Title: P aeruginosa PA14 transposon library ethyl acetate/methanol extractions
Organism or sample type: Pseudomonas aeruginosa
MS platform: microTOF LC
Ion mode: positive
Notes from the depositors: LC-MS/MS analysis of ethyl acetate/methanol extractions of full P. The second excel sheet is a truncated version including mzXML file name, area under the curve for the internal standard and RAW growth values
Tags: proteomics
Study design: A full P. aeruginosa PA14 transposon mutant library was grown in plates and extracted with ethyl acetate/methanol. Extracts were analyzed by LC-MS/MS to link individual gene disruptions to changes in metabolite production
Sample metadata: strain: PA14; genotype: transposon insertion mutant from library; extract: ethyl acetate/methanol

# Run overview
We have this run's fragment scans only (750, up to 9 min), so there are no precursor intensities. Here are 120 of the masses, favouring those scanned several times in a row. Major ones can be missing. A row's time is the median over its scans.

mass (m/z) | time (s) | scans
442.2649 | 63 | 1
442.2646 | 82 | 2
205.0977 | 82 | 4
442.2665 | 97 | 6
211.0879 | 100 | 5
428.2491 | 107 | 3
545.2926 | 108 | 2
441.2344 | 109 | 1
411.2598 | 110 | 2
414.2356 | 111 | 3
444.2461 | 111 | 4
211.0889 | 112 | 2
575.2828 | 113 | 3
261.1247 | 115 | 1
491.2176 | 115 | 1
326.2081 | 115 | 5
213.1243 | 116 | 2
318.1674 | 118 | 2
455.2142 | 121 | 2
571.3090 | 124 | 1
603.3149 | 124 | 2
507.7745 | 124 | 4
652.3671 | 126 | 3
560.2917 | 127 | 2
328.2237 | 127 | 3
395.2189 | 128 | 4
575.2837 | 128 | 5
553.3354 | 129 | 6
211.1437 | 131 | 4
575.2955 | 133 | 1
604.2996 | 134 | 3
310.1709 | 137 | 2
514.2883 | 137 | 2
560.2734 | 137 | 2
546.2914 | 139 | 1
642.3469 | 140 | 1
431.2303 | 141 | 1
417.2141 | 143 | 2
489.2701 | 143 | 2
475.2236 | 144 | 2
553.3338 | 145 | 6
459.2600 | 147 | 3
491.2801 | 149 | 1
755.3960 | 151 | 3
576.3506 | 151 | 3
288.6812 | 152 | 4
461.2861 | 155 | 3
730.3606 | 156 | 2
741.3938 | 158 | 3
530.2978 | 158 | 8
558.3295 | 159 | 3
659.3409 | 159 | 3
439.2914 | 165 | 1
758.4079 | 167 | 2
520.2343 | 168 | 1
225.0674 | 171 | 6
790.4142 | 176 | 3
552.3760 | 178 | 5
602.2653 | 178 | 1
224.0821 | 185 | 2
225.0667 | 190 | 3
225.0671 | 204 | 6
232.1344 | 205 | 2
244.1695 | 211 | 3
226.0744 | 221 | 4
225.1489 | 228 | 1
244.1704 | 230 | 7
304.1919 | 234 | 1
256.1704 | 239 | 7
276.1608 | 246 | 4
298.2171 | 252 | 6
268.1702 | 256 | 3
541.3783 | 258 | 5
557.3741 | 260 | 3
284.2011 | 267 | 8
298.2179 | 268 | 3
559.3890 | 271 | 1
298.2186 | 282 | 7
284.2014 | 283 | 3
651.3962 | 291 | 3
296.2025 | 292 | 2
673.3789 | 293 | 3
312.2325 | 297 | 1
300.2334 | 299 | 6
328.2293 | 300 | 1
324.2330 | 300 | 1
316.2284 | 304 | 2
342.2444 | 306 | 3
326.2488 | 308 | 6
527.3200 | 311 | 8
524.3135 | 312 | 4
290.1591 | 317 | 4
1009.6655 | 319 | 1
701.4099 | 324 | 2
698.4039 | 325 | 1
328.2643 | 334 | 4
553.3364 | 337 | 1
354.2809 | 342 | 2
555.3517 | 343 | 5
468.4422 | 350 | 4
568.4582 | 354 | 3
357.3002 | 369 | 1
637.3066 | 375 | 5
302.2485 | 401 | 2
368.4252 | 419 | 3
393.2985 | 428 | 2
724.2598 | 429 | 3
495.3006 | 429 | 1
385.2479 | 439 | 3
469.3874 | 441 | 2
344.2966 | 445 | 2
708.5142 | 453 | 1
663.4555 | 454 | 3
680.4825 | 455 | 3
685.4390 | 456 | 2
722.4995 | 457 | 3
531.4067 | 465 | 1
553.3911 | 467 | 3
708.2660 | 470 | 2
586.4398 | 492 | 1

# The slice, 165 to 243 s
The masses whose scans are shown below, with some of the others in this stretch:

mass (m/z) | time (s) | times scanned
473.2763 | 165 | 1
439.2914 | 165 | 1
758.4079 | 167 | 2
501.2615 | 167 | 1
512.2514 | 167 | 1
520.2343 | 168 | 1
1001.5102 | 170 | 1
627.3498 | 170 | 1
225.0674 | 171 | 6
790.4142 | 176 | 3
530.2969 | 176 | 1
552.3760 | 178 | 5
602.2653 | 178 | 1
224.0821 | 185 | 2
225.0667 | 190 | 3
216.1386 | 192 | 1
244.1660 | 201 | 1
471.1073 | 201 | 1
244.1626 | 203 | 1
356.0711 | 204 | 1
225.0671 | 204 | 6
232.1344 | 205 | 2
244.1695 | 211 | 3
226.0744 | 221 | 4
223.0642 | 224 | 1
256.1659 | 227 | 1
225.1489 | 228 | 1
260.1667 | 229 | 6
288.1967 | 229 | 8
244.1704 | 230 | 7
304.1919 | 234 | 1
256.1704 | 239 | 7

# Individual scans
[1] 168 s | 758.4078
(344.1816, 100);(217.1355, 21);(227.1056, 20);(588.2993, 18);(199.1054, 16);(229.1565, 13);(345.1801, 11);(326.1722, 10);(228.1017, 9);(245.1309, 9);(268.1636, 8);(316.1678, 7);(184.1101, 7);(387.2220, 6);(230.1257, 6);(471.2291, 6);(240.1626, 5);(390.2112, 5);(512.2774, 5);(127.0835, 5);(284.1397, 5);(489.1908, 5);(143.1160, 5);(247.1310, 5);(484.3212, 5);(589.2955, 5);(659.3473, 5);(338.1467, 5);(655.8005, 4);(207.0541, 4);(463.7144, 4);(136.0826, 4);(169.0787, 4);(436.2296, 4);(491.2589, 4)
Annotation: Likely formula C37H55N7O10 ([M+H]+, ion C37H56N7O10+). Confidence 0.82. Likely class: Carboxylic acids and derivatives. This scan alone may not settle the call.
Structure candidates for C37H55N7O10 [M+H]+, most likely first: CC(NC(=O)C(N)C(C)C)C(=O)N1CCCC1C(=O)NC(Cc1ccccc1)C(=O)N1CCCC1C(=O)NC(CCC(=O)O)C(=O)NC(C(=O)O)C(C)C (in silico), p=18%; something else, p=82%
Peak assignments: 207.0541 = C13H7N2O+; 217.1355 = C13H17N2O+; 230.1257 = C8H16N5O3+; 284.1397 = C16H18N3O2+

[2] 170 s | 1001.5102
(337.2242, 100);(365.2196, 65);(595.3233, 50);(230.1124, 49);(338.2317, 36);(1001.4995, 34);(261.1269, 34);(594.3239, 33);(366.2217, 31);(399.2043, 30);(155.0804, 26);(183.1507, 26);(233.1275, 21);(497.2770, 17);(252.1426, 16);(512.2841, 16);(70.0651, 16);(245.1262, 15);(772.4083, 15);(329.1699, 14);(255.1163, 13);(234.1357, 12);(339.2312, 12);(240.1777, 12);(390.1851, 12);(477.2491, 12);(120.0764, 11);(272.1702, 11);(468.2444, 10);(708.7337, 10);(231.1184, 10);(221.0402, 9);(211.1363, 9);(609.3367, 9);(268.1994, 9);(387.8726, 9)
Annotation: Likely formula C50H68N10O12 ([M+H]+, ion C50H69N10O12+). Confidence 0.88. Likely class: Carboxylic acids and derivatives.
Structure candidates for C50H68N10O12 [M+H]+, most likely first: CCC(C)C(NC(=O)C1CCCN1C(=O)CNC(=O)C1CCCN1C(=O)C(Cc1ccccc1)NC(=O)C1CCCN1C(=O)C(N)Cc1ccc(O)cc1)C(=O)N1CCCC1C(=O)NC(CC(N)=O)C(=O)O, p=38%; something else, p=62%
Peak assignments: 70.0651 = C4H8N+; 120.0764 = C3H10N3O2+; 183.1507 = C10H19N2O+; 1001.4995 = C50H69N10O12+ (precursor)

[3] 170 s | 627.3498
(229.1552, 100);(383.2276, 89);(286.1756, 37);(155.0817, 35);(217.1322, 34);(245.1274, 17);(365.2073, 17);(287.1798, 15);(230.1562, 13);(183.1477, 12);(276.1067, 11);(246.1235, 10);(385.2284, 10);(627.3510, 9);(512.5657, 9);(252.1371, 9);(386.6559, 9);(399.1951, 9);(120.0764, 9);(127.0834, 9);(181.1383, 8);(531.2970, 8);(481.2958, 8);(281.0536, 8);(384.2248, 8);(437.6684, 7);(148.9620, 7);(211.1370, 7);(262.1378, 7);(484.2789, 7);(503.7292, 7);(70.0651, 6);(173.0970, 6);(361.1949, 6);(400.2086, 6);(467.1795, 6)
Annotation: [M+H]+ of C32H46N6O7; a weak lead is Isoleucine, L-prolyl-phenylalanyl-prolylglycyl-prolyl-, CCC(C)C(NC(=O)C1CCCN1C(=O)CNC(=O)C1CCCN1C(=O)C(Cc1ccccc1)NC(=O)C1CCCN1)C(=O)O or something close to it. Confidence 0.68.
Peak assignments: 70.0651 = C4H8N+; 120.0764 = C3H10N3O2+; 155.0817 = C7H11N2O2+; 173.0970 = C12H13O+; 217.1322 = C13H17N2O+; 229.1552 = C11H21N2O3+; 245.1274 = C14H17N2O2+; 246.1235 = C13H16N3O2+; 262.1378 = C10H20N3O5+; 286.1756 = C13H24N3O4+; 385.2284 = C26H29N2O+; 467.1795 = C25H27N2O7+ (C7H20N4 lost); 627.3510 = C32H47N6O7+ (precursor)

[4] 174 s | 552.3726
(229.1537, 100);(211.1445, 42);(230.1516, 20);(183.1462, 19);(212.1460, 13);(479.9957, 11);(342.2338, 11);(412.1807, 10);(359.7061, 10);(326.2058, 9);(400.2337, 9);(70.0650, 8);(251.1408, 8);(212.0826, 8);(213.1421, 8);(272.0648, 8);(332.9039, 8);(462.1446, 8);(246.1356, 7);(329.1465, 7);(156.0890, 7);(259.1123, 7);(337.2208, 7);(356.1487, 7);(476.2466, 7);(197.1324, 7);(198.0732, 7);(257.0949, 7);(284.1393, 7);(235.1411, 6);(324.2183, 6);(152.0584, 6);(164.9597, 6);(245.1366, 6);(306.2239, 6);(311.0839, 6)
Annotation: Best ion formula, uncertain: C28H50N5O6+. Confidence 0.58.
Structure candidates for C28H49N5O6 [M+H]+, most likely first: CCC(C)C(N)C(=O)N1CCCC1C(=O)NC(C(=O)N1CCCC1C(=O)NC(C(=O)O)C(C)CC)C(C)CC (in silico), p=20%; something else, p=80%
Peak assignments: 70.0650 = C4H8N+; 156.0890 = C5H10N5O+; 197.1324 = C15H17+; 198.0732 = C4H12N3O6+; 211.1445 = C11H19N2O2+; 212.0826 = C12H10N3O+; 229.1537 = C11H21N2O3+; 235.1411 = C8H19N4O4+; 245.1366 = C12H21O5+; 259.1123 = C19H15O+; 284.1393 = C16H18N3O2+; 306.2239 = C15H32NO5+; 324.2183 = C18H30NO4+; 329.1465 = C13H21N4O6+; 342.2338 = C12H32N5O6+

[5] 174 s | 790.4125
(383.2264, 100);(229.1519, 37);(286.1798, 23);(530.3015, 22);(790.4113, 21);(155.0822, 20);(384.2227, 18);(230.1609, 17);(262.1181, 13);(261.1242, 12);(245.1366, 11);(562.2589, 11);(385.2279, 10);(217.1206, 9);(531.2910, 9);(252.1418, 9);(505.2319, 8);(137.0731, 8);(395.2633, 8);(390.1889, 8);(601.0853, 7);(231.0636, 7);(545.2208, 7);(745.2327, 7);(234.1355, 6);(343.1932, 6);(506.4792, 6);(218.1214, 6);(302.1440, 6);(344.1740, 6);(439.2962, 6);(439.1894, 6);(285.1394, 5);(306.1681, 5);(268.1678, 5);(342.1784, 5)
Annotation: [M+H]+ of C41H55N7O9; a weak lead is CCC(C)C(NC(=O)C1CCCN1C(=O)CNC(=O)C1CCCN1C(=O)C(Cc1ccccc1)NC(=O)C1CCCN1C(=O)C(N)Cc1ccc(O)cc1)C(=O)O or something close to it. Confidence 0.68.
Peak assignments: 155.0822 = C7H11N2O2+; 229.1519 = C11H21N2O3+; 230.1609 = C9H20N5O2+; 262.1181 = C13H16N3O3+; 790.4113 = C41H56N7O9+ (precursor)

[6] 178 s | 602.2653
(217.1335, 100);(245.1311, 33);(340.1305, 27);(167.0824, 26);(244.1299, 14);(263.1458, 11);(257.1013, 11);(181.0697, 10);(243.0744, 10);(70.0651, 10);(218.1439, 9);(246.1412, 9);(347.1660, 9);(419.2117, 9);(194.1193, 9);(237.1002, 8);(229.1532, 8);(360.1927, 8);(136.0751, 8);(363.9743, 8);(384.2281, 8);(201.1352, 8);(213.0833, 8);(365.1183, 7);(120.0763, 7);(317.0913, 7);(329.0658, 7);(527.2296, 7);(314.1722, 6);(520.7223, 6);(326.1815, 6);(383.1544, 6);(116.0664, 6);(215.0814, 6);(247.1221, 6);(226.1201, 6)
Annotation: Likely formula C29H39N5O7S ([M+H]+, ion C29H40N5O7S+). This scan alone may not settle the call. Confidence 0.85.
Structure candidates for C29H39N5O7S [M+H]+, most likely first: CSCCC(NC(=O)C1CCC(=O)N1)C(=O)N1CCCC1C(=O)NC(Cc1ccccc1)C(=O)N1CCCC1C(=O)O (in silico), p=18%; something else, p=82%
Peak assignments: 70.0651 = C4H8N+; 120.0763 = C3H10N3O2+; 136.0751 = C8H10NO+; 167.0824 = C8H11N2O2+; 201.1352 = C8H17N4O2+; 213.0833 = C4H13N4O6+; 217.1335 = C13H17N2O+; 218.1439 = C8H20N5S+; 229.1532 = C11H21N2O3+; 244.1299 = C10H18N3O4+; 527.2296 = C27H35N4O5S+ (C2H5NO2 lost)

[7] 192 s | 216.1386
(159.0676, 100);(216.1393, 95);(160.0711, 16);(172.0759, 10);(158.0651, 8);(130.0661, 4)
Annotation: [M+H]+ of C14H17NO; a weak lead is 4-pentyl-1H-quinolin-2-one, CCCCCc1cc(=O)[nH]c2ccccc12 or something close to it. Confidence 0.52. Likely class: Quinolines and derivatives. This scan alone may not settle the call.
Peak assignments: 130.0661 = C9H8N+ (C5H10O lost); 172.0759 = C11H10NO+ (C3H8 lost); 216.1393 = C14H18NO+ (precursor)

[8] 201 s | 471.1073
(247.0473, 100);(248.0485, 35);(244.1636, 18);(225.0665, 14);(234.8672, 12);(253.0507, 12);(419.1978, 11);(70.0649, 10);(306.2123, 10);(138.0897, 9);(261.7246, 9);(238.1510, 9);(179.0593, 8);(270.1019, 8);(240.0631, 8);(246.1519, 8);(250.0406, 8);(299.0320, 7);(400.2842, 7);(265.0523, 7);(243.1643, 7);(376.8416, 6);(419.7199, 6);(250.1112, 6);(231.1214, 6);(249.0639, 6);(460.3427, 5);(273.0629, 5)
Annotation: The ion is C26H16N4NaO4+. This scan alone may not settle the call. Confidence 0.94.

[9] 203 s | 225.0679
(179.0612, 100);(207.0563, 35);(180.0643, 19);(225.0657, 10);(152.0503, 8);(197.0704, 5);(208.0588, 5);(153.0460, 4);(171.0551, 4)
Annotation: phenazine-1-carboxylic acid, O=C(O)c1cccc2nc3ccccc3nc12; C13H8N2O2, [M+H]+. No standard was run. Confidence 0.96. Likely class: Diazanaphthalenes.
Structure candidates for C13H8N2O2 [M+H]+, most likely first: phenazine-1-carboxylic acid, O=C(O)c1cccc2nc3ccccc3nc12, p=96%; something else, p=4%
Peak assignments: 152.0503 = C11H6N+ (C2H3NO2 lost); 171.0551 = C10H7N2O+ (C3H2O lost); 179.0612 = C12H7N2+ (CH2O2 lost); 197.0704 = C12H9N2O+ (CO lost); 207.0563 = C13H7N2O+ (H2O lost); 225.0657 = C13H9N2O2+ (precursor)

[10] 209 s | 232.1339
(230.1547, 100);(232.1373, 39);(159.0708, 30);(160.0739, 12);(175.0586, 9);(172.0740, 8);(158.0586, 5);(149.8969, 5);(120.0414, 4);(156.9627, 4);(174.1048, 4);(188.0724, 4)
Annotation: Likely formula C14H17NO2 ([M+H]+, ion C14H18NO2+). Much of the strong signal is not assigned to this ion.

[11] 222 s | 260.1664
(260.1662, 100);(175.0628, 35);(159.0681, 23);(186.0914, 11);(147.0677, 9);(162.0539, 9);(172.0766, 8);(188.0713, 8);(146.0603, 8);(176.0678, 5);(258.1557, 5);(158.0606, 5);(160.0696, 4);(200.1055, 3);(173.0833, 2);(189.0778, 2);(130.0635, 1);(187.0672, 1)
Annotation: Probably not a sample metabolite as such: calcium adduct ion, CaC15H26N+. Confidence 0.70.

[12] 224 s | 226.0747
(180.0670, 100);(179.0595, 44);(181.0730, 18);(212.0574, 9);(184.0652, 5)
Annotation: Probably not a sample metabolite as such: calcium adduct ion, CaC6H18O6+. This scan alone may not settle the call. Confidence 0.72.

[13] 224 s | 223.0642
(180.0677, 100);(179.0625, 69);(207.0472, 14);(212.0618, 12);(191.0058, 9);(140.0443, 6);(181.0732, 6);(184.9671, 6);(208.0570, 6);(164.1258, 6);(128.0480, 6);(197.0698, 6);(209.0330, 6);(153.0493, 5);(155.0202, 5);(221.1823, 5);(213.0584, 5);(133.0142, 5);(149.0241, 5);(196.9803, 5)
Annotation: Probably not a sample metabolite as such: calcium adduct ion, CaC10H15O3+. Confidence 0.88.

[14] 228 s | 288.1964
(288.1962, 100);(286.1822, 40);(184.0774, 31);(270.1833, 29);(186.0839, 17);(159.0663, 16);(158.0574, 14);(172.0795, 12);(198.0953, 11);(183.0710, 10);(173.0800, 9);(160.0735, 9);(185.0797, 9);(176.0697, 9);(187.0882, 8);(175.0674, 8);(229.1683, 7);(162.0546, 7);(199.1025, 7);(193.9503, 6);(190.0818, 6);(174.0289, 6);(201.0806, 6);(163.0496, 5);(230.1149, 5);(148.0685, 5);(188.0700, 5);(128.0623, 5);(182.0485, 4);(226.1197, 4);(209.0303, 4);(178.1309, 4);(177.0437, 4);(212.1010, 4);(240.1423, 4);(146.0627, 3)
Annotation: The ion is C18H26NO2+.

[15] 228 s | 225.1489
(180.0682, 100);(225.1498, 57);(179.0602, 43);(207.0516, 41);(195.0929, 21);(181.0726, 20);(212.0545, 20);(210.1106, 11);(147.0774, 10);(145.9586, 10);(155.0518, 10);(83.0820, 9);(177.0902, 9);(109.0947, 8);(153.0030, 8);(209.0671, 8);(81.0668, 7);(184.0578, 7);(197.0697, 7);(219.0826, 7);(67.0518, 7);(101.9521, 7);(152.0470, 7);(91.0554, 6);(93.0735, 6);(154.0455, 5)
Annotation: Best ion formula, uncertain: C13H21O3+. This spectrum alone may not be enough to confirm it. Much of the strong signal is not assigned to this ion.

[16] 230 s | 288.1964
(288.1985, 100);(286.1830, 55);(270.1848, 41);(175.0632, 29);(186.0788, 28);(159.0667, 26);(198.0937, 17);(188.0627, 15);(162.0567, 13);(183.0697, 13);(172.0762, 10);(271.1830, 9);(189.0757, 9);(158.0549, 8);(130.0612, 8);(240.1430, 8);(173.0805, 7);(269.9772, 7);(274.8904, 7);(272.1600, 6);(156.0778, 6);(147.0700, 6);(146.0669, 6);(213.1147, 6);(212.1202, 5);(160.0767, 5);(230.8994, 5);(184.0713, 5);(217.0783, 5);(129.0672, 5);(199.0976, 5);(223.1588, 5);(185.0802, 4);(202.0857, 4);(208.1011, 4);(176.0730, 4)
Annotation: The ion is C18H26NO2+.

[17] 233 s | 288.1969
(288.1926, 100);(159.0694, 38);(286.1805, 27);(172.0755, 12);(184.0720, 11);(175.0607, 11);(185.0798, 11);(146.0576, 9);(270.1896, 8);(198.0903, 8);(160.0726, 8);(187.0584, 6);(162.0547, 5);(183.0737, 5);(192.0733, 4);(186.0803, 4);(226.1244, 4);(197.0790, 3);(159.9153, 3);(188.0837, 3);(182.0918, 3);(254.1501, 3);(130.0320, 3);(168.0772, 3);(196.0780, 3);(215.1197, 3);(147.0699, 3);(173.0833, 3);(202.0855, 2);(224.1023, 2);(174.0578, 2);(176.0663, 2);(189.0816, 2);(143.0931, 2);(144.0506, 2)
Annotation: The ion is C18H26NO2+.

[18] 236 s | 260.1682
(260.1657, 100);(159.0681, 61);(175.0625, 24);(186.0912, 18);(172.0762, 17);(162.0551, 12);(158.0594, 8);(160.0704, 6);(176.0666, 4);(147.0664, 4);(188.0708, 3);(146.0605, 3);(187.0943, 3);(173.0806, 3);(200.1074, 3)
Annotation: Probably not a sample metabolite as such: calcium adduct ion, CaC15H26N+. Confidence 0.70.

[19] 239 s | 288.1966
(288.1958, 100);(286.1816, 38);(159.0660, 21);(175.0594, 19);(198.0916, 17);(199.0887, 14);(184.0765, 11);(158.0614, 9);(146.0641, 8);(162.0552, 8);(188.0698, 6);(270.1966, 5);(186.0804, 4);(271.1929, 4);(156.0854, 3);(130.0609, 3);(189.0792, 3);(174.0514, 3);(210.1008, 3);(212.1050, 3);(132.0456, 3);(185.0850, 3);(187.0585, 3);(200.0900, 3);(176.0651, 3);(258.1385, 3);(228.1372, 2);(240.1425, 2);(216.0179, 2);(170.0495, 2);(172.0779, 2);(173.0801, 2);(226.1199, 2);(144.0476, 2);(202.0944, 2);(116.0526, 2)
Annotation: The ion is C18H26NO2+.

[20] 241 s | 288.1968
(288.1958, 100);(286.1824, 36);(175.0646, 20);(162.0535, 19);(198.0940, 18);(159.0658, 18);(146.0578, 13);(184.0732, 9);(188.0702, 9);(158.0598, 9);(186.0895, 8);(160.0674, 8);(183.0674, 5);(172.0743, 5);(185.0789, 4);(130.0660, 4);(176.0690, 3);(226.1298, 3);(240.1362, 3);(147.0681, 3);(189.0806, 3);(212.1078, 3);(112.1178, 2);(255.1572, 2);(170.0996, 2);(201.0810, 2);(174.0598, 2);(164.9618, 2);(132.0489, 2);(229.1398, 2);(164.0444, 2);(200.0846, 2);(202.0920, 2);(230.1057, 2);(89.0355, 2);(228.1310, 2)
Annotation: The ion is C18H26NO2+.

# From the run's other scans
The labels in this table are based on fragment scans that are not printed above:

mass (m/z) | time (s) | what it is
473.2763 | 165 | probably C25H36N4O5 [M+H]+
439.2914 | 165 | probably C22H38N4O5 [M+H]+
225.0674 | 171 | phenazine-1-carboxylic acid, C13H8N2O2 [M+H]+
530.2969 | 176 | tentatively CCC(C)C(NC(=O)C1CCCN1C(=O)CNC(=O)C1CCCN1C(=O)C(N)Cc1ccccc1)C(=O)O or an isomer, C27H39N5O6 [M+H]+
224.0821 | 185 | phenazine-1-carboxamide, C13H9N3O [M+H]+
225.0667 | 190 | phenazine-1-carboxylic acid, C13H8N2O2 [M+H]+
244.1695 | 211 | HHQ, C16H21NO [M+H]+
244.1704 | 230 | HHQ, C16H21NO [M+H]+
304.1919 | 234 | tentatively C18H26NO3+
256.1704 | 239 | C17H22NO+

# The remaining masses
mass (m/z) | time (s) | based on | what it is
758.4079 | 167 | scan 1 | probably C37H55N7O10 [M+H]+
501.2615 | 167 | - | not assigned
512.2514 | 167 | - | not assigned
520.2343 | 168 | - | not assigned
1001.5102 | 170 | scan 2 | probably C50H68N10O12 [M+H]+
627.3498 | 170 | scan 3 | tentatively Isoleucine, L-prolyl-phenylalanyl-prolylglycyl-prolyl- or an isomer, C32H46N6O7 [M+H]+
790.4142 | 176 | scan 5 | tentatively CCC(C)C(NC(=O)C1CCCN1C(=O)CNC(=O)C1CCCN1C(=O)C(Cc1ccccc1)NC(=O)C1CCCN1C(=O)C(N)Cc1ccc(O)cc1)C(=O)O or an isomer, C41H55N7O9 [M+H]+
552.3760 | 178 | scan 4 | tentatively C28H50N5O6+
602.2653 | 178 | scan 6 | probably C29H39N5O7S [M+H]+
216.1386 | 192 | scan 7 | tentatively 4-pentyl-1H-quinolin-2-one or an isomer, C14H17NO [M+H]+
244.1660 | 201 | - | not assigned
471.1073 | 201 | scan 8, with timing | probably [2M+Na]+ of the molecule that gives 225.0671 (phenazine-1-carboxylic acid)
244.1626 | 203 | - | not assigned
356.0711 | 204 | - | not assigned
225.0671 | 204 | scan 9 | phenazine-1-carboxylic acid, C13H8N2O2 [M+H]+
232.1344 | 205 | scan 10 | probably C14H17NO2 [M+H]+ (the spectrum may be mixed)
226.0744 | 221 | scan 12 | probably a calcium adduct ion
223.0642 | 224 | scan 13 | probably a calcium adduct ion
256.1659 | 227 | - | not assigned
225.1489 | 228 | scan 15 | tentatively C13H21O3+ (the spectrum may be mixed)
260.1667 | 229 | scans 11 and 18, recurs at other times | probably a calcium adduct ion (perhaps background, or a peak's tail)
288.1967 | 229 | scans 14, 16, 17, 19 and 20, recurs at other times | probably C18H26NO2+ (perhaps background, or a peak's tail)

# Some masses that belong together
- At 204 s, 2 masses probably come from one molecule, phenazine-1-carboxylic acid (C13H8N2O2): 225.0671 [M+H]+ and 471.1073 [2M+Na]+.